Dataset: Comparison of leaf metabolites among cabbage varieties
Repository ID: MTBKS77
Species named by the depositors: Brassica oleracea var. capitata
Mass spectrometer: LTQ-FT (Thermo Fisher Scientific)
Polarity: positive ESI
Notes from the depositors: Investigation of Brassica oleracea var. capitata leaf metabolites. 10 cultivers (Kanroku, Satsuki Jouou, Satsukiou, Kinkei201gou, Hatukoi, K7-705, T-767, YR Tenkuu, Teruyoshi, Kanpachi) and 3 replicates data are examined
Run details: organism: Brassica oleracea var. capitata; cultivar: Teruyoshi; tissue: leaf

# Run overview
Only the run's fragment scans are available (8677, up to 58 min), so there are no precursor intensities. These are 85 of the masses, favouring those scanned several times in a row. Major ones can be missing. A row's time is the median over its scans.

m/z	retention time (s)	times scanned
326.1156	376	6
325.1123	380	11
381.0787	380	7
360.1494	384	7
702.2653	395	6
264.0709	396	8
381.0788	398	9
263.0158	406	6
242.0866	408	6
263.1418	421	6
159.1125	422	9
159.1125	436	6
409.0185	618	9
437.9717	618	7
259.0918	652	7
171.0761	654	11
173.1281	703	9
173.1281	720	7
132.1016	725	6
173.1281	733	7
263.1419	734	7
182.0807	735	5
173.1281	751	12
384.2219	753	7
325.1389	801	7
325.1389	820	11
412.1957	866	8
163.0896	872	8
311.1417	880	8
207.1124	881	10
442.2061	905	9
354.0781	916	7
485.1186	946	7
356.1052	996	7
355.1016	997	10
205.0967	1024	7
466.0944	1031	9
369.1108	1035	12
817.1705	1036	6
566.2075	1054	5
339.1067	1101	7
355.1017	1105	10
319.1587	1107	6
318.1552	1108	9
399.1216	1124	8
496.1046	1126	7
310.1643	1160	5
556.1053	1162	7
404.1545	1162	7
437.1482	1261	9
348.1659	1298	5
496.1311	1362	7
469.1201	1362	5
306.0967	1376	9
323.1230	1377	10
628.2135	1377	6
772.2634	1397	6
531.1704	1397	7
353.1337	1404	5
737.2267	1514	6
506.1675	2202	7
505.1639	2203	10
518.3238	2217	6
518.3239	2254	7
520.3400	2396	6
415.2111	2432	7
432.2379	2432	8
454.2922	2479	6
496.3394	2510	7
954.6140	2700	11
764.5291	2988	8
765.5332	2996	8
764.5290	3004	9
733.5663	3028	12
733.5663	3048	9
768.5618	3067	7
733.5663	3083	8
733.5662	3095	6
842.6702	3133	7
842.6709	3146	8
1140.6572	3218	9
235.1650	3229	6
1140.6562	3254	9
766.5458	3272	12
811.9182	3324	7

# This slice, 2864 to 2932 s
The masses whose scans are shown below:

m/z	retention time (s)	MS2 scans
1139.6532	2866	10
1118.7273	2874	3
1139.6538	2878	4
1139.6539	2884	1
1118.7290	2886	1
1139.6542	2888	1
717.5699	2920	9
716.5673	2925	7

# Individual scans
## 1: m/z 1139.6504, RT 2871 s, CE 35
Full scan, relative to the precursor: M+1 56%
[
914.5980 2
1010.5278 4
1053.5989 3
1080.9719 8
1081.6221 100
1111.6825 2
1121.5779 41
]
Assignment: Best ion formula, uncertain: C60H92KN8O11+. Another ion of the same compound would help confirm this.

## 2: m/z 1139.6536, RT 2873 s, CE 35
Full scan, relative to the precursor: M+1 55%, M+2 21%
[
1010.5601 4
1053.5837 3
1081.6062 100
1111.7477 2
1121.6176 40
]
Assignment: [M+K]+ of C60H92N8O11; probably Aureobasidin A, CCC(C)C1NC(=O)C2CCCN2C(=O)C(Cc2ccccc2)N(C)C(=O)C(Cc2ccccc2)NC(=O)C(C(C)C)N(C)C(=O)C(C(C)CC)OC(=O)C(C(C)(C)O)N(C)C(=O)C(CC(C)C)NC(=O)C(C(C)C)N(C)C1=O or a near isomer. Another ion of the same compound would help confirm this.

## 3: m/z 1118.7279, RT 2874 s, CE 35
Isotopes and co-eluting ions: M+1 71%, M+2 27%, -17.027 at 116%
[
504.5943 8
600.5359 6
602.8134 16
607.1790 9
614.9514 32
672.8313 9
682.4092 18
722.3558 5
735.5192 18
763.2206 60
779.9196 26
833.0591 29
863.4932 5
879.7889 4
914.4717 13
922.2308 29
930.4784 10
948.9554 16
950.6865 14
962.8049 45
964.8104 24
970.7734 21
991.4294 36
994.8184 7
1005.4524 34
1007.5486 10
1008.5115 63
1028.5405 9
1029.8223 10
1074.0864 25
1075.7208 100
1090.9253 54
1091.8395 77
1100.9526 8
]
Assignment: Best ion formula, uncertain: C60H96N9O11+. Another ion of the same compound would help confirm this. Some main peaks are unassigned, so the spectrum may be mixed.

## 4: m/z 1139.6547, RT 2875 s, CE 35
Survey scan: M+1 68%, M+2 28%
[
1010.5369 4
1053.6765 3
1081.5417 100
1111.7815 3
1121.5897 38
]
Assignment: Best ion formula, uncertain: C60H92KN8O11+. Another ion of the same compound would help confirm this. Some main peaks are unassigned, so the spectrum may be mixed.

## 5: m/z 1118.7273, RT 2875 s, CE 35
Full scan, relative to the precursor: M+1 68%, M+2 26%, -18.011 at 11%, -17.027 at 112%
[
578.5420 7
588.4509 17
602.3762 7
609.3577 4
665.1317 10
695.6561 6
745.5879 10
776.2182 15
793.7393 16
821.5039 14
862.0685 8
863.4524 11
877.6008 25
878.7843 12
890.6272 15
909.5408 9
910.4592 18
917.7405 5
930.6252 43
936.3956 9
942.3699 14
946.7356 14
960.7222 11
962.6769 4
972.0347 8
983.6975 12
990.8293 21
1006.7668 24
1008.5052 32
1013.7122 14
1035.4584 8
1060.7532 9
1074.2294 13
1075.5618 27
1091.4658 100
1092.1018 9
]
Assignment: Best ion formula, uncertain: C60H96N9O11+. Another ion of the same compound would help confirm this. Some main peaks are unassigned, so the spectrum may be mixed.

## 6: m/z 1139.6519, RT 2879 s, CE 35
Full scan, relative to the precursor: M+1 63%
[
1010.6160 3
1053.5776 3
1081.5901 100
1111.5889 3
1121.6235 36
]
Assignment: [M+K]+ of C60H92N8O11; probably Aureobasidin A, CCC(C)C1NC(=O)C2CCCN2C(=O)C(Cc2ccccc2)N(C)C(=O)C(Cc2ccccc2)NC(=O)C(C(C)C)N(C)C(=O)C(C(C)CC)OC(=O)C(C(C)(C)O)N(C)C(=O)C(CC(C)C)NC(=O)C(C(C)C)N(C)C1=O or a near isomer. Another ion of the same compound would help confirm this.
Peak assignments:
1081.5901 C58H86KN6O11+ (C2H6N2 lost)

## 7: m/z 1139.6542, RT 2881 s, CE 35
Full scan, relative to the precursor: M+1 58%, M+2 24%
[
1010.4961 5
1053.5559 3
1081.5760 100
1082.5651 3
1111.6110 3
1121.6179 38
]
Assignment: [M+K]+ of C60H92N8O11; probably Aureobasidin A, CCC(C)C1NC(=O)C2CCCN2C(=O)C(Cc2ccccc2)N(C)C(=O)C(Cc2ccccc2)NC(=O)C(C(C)C)N(C)C(=O)C(C(C)CC)OC(=O)C(C(C)(C)O)N(C)C(=O)C(CC(C)C)NC(=O)C(C(C)C)N(C)C1=O or a near isomer. Another ion of the same compound would help confirm this.
Peak assignments:
1081.5760 C56H82KN8O11+ (C4H10 lost)
1010.4961 C52H73KN7O11+ (C8H19N lost)

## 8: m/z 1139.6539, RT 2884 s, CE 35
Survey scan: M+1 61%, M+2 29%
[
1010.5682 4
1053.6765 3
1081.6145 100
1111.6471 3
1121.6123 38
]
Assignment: [M+K]+ of C60H92N8O11; probably Aureobasidin A, CCC(C)C1NC(=O)C2CCCN2C(=O)C(Cc2ccccc2)N(C)C(=O)C(Cc2ccccc2)NC(=O)C(C(C)C)N(C)C(=O)C(C(C)CC)OC(=O)C(C(C)(C)O)N(C)C(=O)C(CC(C)C)NC(=O)C(C(C)C)N(C)C1=O or a near isomer. Another ion of the same compound would help confirm this.

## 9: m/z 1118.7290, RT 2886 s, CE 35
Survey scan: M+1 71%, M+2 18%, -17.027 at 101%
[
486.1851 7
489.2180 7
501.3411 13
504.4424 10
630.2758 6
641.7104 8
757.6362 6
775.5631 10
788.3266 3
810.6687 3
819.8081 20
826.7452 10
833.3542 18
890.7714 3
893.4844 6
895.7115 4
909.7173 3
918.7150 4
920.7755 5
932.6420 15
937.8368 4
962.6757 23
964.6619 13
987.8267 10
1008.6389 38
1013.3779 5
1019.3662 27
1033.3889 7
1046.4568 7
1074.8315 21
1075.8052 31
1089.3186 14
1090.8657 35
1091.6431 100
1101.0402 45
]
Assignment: Best ion formula, uncertain: C60H96N9O11+. Another ion of the same compound would help confirm this. Some main peaks are unassigned, so the spectrum may be mixed.

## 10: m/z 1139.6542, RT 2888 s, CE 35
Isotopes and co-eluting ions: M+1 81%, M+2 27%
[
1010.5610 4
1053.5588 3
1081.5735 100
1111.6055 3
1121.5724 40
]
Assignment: [M+K]+ of C60H92N8O11; probably Aureobasidin A, CCC(C)C1NC(=O)C2CCCN2C(=O)C(Cc2ccccc2)N(C)C(=O)C(Cc2ccccc2)NC(=O)C(C(C)C)N(C)C(=O)C(C(C)CC)OC(=O)C(C(C)(C)O)N(C)C(=O)C(CC(C)C)NC(=O)C(C(C)C)N(C)C1=O or a near isomer. Another ion of the same compound would help confirm this.
Peak assignments:
1081.5735 C56H82KN8O11+ (C4H10 lost)

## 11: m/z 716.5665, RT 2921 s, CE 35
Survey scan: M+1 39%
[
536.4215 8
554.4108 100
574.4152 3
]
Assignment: Best ion formula, uncertain: C40H78NO9+. A better scan would help confirm this. Some main peaks are unassigned, so the spectrum may be mixed.

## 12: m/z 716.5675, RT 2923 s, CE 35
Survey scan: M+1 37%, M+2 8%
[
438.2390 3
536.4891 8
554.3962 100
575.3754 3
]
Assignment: Best ion formula, uncertain: C40H78NO9+. A better scan would help confirm this. Some main peaks are unassigned, so the spectrum may be mixed.

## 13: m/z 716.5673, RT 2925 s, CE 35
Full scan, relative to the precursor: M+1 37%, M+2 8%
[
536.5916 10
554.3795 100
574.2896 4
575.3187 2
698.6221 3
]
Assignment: Best ion formula, uncertain: C40H78NO9+. A better scan would help confirm this. Some main peaks are unassigned, so the spectrum may be mixed.

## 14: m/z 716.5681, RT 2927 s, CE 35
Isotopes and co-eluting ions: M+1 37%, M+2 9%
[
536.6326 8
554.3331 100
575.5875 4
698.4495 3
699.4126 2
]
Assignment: Best ion formula, uncertain: C40H78NO9+. A better scan would help confirm this. Some main peaks are unassigned, so the spectrum may be mixed.

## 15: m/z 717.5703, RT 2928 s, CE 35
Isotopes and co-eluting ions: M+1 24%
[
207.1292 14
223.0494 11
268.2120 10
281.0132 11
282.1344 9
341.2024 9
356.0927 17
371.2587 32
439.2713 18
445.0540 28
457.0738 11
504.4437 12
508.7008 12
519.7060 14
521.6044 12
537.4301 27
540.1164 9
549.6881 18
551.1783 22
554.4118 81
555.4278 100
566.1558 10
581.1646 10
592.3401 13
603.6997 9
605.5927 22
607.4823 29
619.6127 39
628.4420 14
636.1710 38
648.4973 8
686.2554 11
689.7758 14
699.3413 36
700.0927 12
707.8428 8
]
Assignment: Best ion formula, uncertain: C40H78NO9+. What was isolated is the M+1 isotope of that ion.

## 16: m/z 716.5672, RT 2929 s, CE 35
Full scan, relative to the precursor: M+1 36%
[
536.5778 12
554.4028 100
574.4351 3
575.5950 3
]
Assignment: Best ion formula, uncertain: C40H78NO9+. A better scan would help confirm this. Some main peaks are unassigned, so the spectrum may be mixed.

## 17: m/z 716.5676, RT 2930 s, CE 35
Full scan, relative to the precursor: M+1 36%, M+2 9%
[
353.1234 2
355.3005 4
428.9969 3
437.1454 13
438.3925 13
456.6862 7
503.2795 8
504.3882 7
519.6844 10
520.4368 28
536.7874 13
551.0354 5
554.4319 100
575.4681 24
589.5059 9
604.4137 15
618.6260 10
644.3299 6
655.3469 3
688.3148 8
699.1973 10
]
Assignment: Best ion formula, uncertain: C40H78NO9+. A better scan would help confirm this. Some main peaks are unassigned, so the spectrum may be mixed.

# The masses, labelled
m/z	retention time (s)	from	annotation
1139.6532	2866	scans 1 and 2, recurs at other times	likely Aureobasidin A or an isomer, C60H92N8O11 [M+K]+ (perhaps background, or a peak's tail)
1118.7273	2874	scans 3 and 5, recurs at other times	tentatively C60H96N9O11+ (the spectrum may be mixed) (perhaps background, or a peak's tail)
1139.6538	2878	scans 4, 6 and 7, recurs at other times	likely Aureobasidin A or an isomer, C60H92N8O11 [M+K]+ (perhaps background, or a peak's tail)
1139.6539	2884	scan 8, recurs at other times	likely Aureobasidin A or an isomer, C60H92N8O11 [M+K]+ (perhaps background, or a peak's tail)
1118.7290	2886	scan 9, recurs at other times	tentatively C60H96N9O11+ (the spectrum may be mixed) (perhaps background, or a peak's tail)
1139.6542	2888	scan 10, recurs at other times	likely Aureobasidin A or an isomer, C60H92N8O11 [M+K]+ (perhaps background, or a peak's tail)
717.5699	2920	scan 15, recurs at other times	perhaps an isotope peak of C40H78NO9+ (perhaps background, or a peak's tail)
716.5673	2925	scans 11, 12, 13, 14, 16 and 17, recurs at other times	tentatively C40H78NO9+ (the spectrum may be mixed) (perhaps background, or a peak's tail)